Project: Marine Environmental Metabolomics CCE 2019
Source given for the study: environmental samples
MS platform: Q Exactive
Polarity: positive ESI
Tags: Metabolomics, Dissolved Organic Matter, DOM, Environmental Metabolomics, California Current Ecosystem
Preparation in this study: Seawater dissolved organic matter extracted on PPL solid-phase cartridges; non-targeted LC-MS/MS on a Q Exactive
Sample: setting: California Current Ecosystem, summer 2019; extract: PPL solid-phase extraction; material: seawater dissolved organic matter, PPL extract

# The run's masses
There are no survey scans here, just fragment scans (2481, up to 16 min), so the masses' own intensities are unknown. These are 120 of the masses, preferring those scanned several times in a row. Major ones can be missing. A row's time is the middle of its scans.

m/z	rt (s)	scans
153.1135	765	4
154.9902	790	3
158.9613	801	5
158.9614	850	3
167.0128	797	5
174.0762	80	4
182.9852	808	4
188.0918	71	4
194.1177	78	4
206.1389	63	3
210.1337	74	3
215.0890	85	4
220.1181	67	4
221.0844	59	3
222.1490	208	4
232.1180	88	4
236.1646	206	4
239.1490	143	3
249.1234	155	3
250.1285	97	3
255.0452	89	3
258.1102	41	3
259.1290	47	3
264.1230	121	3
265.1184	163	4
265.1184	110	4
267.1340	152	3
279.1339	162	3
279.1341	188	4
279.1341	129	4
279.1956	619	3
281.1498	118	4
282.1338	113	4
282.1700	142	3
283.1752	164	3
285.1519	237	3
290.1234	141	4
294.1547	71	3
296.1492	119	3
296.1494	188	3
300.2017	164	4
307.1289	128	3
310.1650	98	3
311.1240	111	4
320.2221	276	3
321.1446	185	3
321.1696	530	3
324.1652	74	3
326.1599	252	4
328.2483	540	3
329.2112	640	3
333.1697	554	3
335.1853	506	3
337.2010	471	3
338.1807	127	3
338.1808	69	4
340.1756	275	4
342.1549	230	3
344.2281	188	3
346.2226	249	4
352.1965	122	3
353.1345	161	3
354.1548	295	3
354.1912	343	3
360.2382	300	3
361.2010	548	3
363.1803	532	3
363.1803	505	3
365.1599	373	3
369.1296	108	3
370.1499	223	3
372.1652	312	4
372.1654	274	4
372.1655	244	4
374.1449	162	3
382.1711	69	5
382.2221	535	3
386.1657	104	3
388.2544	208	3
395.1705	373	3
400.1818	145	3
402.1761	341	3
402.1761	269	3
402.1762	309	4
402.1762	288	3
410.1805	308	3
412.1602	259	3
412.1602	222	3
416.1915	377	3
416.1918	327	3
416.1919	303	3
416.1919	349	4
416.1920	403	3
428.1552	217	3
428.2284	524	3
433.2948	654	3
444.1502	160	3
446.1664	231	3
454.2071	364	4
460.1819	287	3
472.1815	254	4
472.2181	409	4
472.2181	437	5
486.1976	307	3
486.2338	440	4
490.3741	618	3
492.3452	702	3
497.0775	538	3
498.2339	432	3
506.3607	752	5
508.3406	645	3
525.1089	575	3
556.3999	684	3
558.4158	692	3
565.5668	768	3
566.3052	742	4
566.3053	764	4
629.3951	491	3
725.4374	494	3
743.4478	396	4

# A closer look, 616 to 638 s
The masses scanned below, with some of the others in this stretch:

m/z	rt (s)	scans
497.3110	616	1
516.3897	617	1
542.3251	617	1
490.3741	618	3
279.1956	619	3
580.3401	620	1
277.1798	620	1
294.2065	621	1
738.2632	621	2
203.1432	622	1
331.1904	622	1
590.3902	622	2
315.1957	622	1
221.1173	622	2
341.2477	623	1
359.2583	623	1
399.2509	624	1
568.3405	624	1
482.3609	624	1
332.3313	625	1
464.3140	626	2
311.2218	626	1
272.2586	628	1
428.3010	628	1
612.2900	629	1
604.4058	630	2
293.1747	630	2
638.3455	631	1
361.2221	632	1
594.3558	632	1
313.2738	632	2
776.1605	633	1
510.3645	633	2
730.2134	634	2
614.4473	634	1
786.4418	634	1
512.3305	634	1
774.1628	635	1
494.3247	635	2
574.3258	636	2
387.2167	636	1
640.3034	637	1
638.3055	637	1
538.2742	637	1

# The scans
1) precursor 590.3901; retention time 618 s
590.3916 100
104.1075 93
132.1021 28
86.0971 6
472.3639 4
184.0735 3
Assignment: Low-mass fragments fit 132.1021 C6H14NO2+, 104.1075 C5H14NO+, 86.0971 C5H12N+. Ranked ion formulas (unconfirmed): C30H56NO10+ 0.80.

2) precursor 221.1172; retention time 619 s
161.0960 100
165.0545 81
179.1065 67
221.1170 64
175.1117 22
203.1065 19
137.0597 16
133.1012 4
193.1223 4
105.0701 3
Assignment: C13H17O3+; most likely C13H16O3 as [M+H]+. No structure assigned. Confidence 0.82.
Fragment ions: 133.1012: C10H13+ | 137.0597: C8H9O2+ | 161.0960: C11H13O+ | 165.0545: C9H9O3+ | 175.1117: C12H15O+ | 179.1065: C11H15O2+ | 203.1065: C13H15O2+ | 221.1170: C13H17O3+ (precursor)
Chance of each structure for C13H16O3 [M+H]+: CC(=O)C=CC12OC1(C)C=CC(=O)C2(C)C 0.29 | 7-tert-butyl-1-oxaspiro[4.5]deca-6,9-diene-2,8-dione, CC(C)(C)C1=CC2(C=CC1=O)CCC(=O)O2 0.05 | other 0.66

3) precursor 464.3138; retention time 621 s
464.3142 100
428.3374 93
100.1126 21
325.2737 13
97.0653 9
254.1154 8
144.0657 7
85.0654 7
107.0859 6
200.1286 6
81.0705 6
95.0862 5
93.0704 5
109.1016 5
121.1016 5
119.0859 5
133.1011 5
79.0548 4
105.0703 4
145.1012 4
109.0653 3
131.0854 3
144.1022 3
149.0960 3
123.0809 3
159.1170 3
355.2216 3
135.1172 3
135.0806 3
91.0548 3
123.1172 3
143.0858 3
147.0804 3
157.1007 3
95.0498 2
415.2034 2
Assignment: Precursor loses HCl to 428.3374. Low-mass fragments fit 144.0657 C6H10NO3+, 121.1016 C9H13+, 109.1016 C8H13+, 107.0859 C8H11+, 100.1126 C6H14N+, 97.0653 C6H9O+, 95.0862 C7H11+, 93.0704 C7H9+, 85.0654 C5H9O+, 81.0705 C6H9+.

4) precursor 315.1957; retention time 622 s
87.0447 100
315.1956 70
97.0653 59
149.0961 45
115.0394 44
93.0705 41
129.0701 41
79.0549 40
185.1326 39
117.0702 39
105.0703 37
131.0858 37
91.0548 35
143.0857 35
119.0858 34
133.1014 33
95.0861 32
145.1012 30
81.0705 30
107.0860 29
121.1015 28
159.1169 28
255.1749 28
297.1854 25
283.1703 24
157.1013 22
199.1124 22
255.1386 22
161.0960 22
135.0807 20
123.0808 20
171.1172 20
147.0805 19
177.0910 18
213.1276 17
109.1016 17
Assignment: Composition C20H27O3+; not identified further. Confidence 1.00.
Fragment ions: 79.0549: C6H7+ | 81.0705: C6H9+ | 87.0447: C4H7O2+ | 91.0548: C7H7+ | 93.0705: C7H9+ | 95.0861: C7H11+ | 97.0653: C6H9O+ | 105.0703: C8H9+ | 107.0860: C8H11+ | 109.1016: C8H13+ | 115.0394: C5H7O3+ | 117.0702: C9H9+ | 119.0858: C9H11+ | 121.1015: C9H13+ | 123.0808: C8H11O+ | 129.0701: C10H9+ | 131.0858: C10H11+ | 133.1014: C10H13+ | 135.0807: C9H11O+ | 143.0857: C11H11+ | 145.1012: C11H13+ | 147.0805: C10H11O+ | 149.0961: C10H13O+ | 157.1013: C12H13+ | 159.1169: C12H15+ | 161.0960: C11H13O+ | 171.1172: C13H15+ | 177.0910: C11H13O2+ | 185.1326: C14H17+ | 199.1124: C14H15O+ | 213.1276: C15H17O+ | 255.1386: C17H19O2+ | 255.1749: C18H23O+ | 283.1703: C19H23O2+ | 297.1854: C20H25O2+ | 315.1956: C20H27O3+ (precursor)

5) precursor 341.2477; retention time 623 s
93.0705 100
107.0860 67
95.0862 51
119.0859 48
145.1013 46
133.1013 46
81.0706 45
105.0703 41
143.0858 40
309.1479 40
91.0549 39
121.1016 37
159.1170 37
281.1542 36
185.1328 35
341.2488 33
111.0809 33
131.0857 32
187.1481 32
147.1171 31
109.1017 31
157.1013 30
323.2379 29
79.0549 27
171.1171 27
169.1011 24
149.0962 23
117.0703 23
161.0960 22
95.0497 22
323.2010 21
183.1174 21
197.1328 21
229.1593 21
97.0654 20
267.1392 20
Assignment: Composition C23H33O2+; not identified further. Confidence 1.00.
Fragment ions: 79.0549: C6H7+ | 81.0706: C6H9+ | 91.0549: C7H7+ | 93.0705: C7H9+ | 95.0497: C6H7O+ | 95.0862: C7H11+ | 97.0654: C6H9O+ | 105.0703: C8H9+ | 107.0860: C8H11+ | 109.1017: C8H13+ | 111.0809: C7H11O+ | 117.0703: C9H9+ | 119.0859: C9H11+ | 121.1016: C9H13+ | 131.0857: C10H11+ | 133.1013: C10H13+ | 143.0858: C11H11+ | 145.1013: C11H13+ | 147.1171: C11H15+ | 149.0962: C10H13O+ | 157.1013: C12H13+ | 159.1170: C12H15+ | 161.0960: C11H13O+ | 169.1011: C13H13+ | 171.1171: C13H15+ | 183.1174: C14H15+ | 185.1328: C14H17+ | 187.1481: C14H19+ | 197.1328: C15H17+ | 229.1593: C16H21O+ | 323.2379: C23H31O+ | 341.2488: C23H33O2+ (precursor)

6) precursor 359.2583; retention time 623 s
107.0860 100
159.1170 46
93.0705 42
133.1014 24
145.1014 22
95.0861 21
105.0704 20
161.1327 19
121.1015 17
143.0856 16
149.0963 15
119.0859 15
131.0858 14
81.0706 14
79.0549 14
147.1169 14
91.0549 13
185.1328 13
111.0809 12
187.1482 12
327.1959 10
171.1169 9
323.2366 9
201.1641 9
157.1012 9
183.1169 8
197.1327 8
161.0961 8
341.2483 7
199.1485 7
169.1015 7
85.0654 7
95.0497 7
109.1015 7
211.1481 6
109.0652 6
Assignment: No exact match. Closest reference: Bufalin, CC12CCC(O)CC1CCC1C2CCC2(C)C(c3ccc(=O)oc3)CCC12O ([M+H]+ 387.2530), shifted by -27.9949 (-CO). 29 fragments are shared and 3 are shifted. So [M+H]+ of C23H34O3. The formula is firmer than the structure.
Fragment ions: 79.0549: C6H7+ | 81.0706: C6H9+ | 91.0549: C7H7+ | 93.0705: C7H9+ | 95.0497: C6H7O+ | 95.0861: C7H11+ | 105.0704: C8H9+ | 107.0860: C8H11+ | 109.1015: C8H13+ | 119.0859: C9H11+ | 121.1015: C9H13+ | 131.0858: C10H11+ | 133.1014: C10H13+ | 143.0856: C11H11+ | 145.1014: C11H13+ | 147.1169: C11H15+ | 157.1012: C12H13+ | 159.1170: C12H15+ | 161.0961: C11H13O+ | 161.1327: C12H17+ | 169.1015: C13H13+ | 171.1169: C13H15+ | 183.1169: C14H15+ | 185.1328: C14H17+ | 187.1482: C14H19+ | 197.1327: C15H17+ | 199.1485: C15H19+ | 341.2483: C23H33O2+

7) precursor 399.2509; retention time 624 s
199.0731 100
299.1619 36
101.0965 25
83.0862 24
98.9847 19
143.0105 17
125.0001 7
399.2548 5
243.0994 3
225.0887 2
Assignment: C18H39O7P, seen as [M+H]+. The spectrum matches Tri(butoxyethyl)phosphate, CCCCOCCOP(=O)(OCCOCCCC)OCCOCCCC (MSI level 2). Isomers are not excluded. Class: Organic phosphoric acids and derivatives.
Fragment ions: 83.0862: C6H11+ | 98.9847: H4O4P+ | 101.0965: C6H13O+ | 125.0001: C2H6O4P+ | 143.0105: C2H8O5P+ | 199.0731: C6H16O5P+ | 225.0887: C8H18O5P+ | 243.0994: C8H20O6P+ | 299.1619: C12H28O6P+ | 399.2548: C18H40O7P+ (precursor)

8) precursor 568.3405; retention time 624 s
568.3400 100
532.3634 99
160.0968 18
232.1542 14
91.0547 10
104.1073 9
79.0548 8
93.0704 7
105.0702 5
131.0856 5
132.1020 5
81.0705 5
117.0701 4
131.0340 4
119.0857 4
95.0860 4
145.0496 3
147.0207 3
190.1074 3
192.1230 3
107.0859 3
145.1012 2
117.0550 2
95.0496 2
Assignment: Tentative composition C30H51NO7P+. This scan alone may not settle the call.

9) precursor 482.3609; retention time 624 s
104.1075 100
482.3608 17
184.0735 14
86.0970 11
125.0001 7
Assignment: Likely the lipid LPC O-16:0 (C24H52NO6P, [M+H]+). Confidence 0.84.
Fragment ions: 86.0970: C5H12N+ | 104.1075: C5H14NO+ | 125.0001: C2H6O4P+ | 184.0735: C5H15NO4P+ | 482.3608: C24H53NO6P+ (precursor)

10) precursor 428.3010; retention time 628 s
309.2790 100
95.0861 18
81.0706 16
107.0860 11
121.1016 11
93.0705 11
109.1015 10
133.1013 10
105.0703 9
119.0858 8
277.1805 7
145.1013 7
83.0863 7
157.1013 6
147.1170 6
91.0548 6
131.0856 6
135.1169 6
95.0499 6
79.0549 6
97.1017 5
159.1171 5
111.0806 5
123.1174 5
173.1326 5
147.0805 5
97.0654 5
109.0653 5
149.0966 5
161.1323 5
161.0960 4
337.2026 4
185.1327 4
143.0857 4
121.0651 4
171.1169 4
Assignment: C23H42NO6+; most likely C23H38O6 as [M+NH4]+. No structure assigned. Confidence 0.93.
Fragment ions: 79.0549: C6H7+ | 81.0706: C6H9+ | 83.0863: C6H11+ | 91.0548: C7H7+ | 93.0705: C7H9+ | 95.0499: C6H7O+ | 95.0861: C7H11+ | 97.0654: C6H9O+ | 97.1017: C7H13+ | 105.0703: C8H9+ | 107.0860: C8H11+ | 109.0653: C7H9O+ | 109.1015: C8H13+ | 111.0806: C7H11O+ | 119.0858: C9H11+ | 121.0651: C8H9O+ | 121.1016: C9H13+ | 123.1174: C9H15+ | 131.0856: C10H11+ | 133.1013: C10H13+ | 135.1169: C10H15+ | 143.0857: C11H11+ | 145.1013: C11H13+ | 147.0805: C10H11O+ | 147.1170: C11H15+ | 149.0966: C10H13O+ | 157.1013: C12H13+ | 159.1171: C12H15+ | 161.0960: C11H13O+ | 161.1323: C12H17+ | 171.1169: C13H15+ | 173.1326: C13H17+ | 185.1327: C14H17+ | 309.2790: C20H37O2+

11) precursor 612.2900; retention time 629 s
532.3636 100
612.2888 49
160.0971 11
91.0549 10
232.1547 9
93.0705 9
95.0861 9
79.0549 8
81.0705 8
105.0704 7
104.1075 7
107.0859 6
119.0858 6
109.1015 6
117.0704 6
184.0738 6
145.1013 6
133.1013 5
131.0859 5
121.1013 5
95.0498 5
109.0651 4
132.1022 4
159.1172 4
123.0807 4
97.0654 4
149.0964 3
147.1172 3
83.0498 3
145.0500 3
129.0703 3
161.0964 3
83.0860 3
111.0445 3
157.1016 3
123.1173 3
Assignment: Tentative composition C35H39N4O6+. The selected precursor is its M+1 isotope peak.

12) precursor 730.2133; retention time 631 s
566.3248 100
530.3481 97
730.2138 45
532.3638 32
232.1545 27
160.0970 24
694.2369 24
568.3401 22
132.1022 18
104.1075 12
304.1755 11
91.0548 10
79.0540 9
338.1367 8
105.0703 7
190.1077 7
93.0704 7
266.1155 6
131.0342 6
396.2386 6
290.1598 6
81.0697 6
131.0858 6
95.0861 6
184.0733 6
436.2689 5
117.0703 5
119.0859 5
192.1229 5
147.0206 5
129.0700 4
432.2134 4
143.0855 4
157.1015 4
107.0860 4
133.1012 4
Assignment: Precursor loses HCl to 694.2369. Low-mass fragments fit 160.0970 C7H14NO3+, 132.1022 C6H14NO2+, 131.0858 C10H11+, 131.0342 C5H7O4+, 119.0859 C9H11+, 117.0703 C9H9+, 105.0703 C8H9+, 104.1075 C5H14NO+, 95.0861 C7H11+, 93.0704 C7H9+, 91.0548 C7H7+, 81.0697 C6H9+, 79.0540 C6H7+.

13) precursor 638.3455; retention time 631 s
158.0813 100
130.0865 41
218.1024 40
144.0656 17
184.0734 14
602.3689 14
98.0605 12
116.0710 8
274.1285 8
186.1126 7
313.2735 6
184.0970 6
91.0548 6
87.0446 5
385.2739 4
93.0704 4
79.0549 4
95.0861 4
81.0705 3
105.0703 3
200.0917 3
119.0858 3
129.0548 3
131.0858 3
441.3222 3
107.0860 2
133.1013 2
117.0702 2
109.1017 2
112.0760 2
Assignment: Low-mass fragments fit 158.0813 C7H12NO3+, 144.0656 C6H10NO3+, 130.0865 C6H12NO2+, 116.0710 C5H10NO2+, 98.0605 C5H8NO+, 91.0548 C7H7+.

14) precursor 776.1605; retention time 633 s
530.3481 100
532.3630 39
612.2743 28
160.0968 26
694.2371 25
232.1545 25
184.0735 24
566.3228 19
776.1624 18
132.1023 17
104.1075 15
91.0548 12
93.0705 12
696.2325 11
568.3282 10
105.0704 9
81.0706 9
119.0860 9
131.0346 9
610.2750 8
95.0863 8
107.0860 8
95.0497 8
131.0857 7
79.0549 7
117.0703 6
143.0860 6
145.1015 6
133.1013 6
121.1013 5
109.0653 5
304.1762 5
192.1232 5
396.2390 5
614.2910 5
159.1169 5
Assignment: Low-mass fragments fit 145.1015 C11H13+, 143.0860 C11H11+, 133.1013 C10H13+, 132.1023 C6H14NO2+, 131.0857 C10H11+, 131.0346 C5H7O4+, 121.1013 C9H13+, 119.0860 C9H11+, 117.0703 C9H9+, 107.0860 C8H11+, 105.0704 C8H9+, 104.1075 C5H14NO+, 95.0863 C7H11+, 95.0497 C6H7O+, 93.0705 C7H9+, 91.0548 C7H7+, 81.0706 C6H9+, 79.0549 C6H7+.

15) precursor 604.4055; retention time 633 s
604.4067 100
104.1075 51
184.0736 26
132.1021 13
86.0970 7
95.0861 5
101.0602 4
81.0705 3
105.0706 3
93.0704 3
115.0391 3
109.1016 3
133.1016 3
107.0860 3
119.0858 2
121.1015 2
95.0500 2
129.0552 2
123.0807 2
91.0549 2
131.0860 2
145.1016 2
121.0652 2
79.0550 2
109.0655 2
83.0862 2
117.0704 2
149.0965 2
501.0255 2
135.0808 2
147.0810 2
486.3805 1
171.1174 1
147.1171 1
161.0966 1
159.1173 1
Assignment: Low-mass fragments fit 133.1016 C10H13+, 132.1021 C6H14NO2+, 115.0391 C5H7O3+, 109.1016 C8H13+, 105.0706 C8H9+, 104.1075 C5H14NO+, 101.0602 C5H9O2+, 95.0861 C7H11+, 93.0704 C7H9+, 86.0970 C5H12N+, 81.0705 C6H9+.

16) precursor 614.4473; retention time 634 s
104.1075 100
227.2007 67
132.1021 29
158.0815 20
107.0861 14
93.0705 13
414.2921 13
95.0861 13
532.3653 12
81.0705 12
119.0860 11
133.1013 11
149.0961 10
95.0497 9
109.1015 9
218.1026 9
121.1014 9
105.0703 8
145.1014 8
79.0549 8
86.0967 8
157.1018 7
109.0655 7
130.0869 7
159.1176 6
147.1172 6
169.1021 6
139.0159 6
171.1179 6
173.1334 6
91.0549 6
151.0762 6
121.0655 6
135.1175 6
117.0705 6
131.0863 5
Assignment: Composition C30H64NO11+; not identified further. Confidence 0.94.
Fragment ions: 79.0549: C6H7+ | 81.0705: C6H9+ | 91.0549: C7H7+ | 93.0705: C7H9+ | 95.0497: C6H7O+ | 95.0861: C7H11+ | 105.0703: C8H9+ | 107.0861: C8H11+ | 109.0655: C7H9O+ | 109.1015: C8H13+ | 117.0705: C9H9+ | 119.0860: C9H11+ | 121.0655: C8H9O+ | 121.1014: C9H13+ | 131.0863: C10H11+ | 133.1013: C10H13+ | 135.1175: C10H15+ | 145.1014: C11H13+ | 147.1172: C11H15+ | 149.0961: C10H13O+ | 151.0762: C9H11O2+ | 157.1018: C12H13+ | 158.0815: C7H12NO3+ | 159.1176: C12H15+ | 169.1021: C13H13+ | 171.1179: C13H15+ | 173.1334: C13H17+ | 218.1026: C9H16NO5+ | 227.2007: C14H27O2+

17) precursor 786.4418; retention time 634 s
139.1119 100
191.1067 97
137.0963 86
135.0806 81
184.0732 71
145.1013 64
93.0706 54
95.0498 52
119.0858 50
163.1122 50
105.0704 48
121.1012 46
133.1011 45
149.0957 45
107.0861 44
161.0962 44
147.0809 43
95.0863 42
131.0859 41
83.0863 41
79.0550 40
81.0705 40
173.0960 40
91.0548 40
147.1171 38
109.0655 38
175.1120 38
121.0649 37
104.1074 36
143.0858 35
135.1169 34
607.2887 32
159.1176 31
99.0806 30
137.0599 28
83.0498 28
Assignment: Low-mass fragments fit 163.1122 C11H15O+, 159.1176 C12H15+, 147.1171 C11H15+, 145.1013 C11H13+, 143.0858 C11H11+, 139.1119 C9H15O+, 137.0963 C9H13O+, 135.1169 C10H15+, 135.0806 C9H11O+, 133.1011 C10H13+, 131.0859 C10H11+, 121.1012 C9H13+, 121.0649 C8H9O+, 119.0858 C9H11+, 109.0655 C7H9O+, 107.0861 C8H11+, 105.0704 C8H9+, 104.1074 C5H14NO+, 99.0806 C6H11O+, 95.0863 C7H11+, 95.0498 C6H7O+, 93.0706 C7H9+, 91.0548 C7H7+, 83.0863 C6H11+, 83.0498 C5H7O+, 81.0705 C6H9+, 79.0550 C6H7+.

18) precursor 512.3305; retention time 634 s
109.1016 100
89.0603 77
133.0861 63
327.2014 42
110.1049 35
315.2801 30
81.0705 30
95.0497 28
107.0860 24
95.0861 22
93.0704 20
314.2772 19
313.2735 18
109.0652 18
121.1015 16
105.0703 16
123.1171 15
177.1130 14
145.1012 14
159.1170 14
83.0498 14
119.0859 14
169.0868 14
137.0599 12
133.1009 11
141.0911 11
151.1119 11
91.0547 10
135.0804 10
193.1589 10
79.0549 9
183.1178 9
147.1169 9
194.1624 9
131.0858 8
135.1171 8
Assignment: Low-mass fragments fit 169.0868 C9H13O3+, 159.1170 C12H15+, 151.1119 C10H15O+, 147.1169 C11H15+, 145.1012 C11H13+, 141.0911 C8H13O2+, 135.1171 C10H15+, 133.0861 C6H13O3+, 131.0858 C10H11+, 123.1171 C9H15+, 121.1015 C9H13+, 119.0859 C9H11+, 109.1016 C8H13+, 109.0652 C7H9O+, 107.0860 C8H11+, 105.0703 C8H9+, 95.0861 C7H11+, 95.0497 C6H7O+, 93.0704 C7H9+, 91.0547 C7H7+, 89.0603 C4H9O2+, 83.0498 C5H7O+, 81.0705 C6H9+, 79.0549 C6H7+.

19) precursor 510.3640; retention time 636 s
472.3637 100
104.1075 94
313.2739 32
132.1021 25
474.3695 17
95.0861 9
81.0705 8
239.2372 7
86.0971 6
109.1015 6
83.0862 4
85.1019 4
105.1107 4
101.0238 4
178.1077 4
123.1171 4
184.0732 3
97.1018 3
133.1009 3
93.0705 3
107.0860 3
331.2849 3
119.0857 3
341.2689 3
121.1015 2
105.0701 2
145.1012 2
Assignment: Tentative composition C25H52NO9+. Confidence 0.88.
Fragment ions: 81.0705: C6H9+ | 83.0862: C6H11+ | 85.1019: C6H13+ | 95.0861: C7H11+ | 109.1015: C8H13+ | 239.2372: C16H31O+ | 313.2739: C19H37O3+

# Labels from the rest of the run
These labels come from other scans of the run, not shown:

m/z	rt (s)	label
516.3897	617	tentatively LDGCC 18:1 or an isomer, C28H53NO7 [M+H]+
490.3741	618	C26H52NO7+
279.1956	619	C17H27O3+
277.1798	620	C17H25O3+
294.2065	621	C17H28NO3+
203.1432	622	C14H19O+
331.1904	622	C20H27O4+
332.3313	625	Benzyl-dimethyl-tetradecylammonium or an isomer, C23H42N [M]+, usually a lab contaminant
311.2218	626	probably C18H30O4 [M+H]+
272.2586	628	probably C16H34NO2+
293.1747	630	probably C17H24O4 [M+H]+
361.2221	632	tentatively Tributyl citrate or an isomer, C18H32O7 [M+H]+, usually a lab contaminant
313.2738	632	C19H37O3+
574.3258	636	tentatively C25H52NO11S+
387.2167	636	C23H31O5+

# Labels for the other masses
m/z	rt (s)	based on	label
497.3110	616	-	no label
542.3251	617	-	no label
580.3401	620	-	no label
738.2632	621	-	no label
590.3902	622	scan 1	no label
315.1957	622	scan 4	C20H27O3+
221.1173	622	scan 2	probably C13H16O3 [M+H]+
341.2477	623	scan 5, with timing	probably [M+H-H2O]+ of the molecule that gives 359.2583 (C23H34O3)
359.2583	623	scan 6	probably C23H34O3 [M+H]+
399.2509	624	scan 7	putatively Tri(butoxyethyl)phosphate, C18H39O7P [M+H]+, usually a lab contaminant
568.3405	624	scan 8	tentatively C30H51NO7P+
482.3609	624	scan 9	likely LPC O-16:0, C24H52NO6P [M+H]+
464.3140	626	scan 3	no label
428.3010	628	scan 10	probably C23H38O6 [M+NH4]+
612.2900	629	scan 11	perhaps an isotope peak of C35H39N4O6+
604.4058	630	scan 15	no label
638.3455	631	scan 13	no label
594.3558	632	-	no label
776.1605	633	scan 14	no label
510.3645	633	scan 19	tentatively C25H52NO9+
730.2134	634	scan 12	no label
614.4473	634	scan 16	C30H64NO11+
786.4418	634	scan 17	no label
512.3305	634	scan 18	no label
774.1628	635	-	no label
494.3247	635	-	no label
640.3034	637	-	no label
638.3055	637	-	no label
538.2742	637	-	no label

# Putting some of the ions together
- At 623 s, 2 masses probably come from one molecule, C23H34O3: 359.2583 [M+H]+ and 341.2477 [M+H-H2O]+.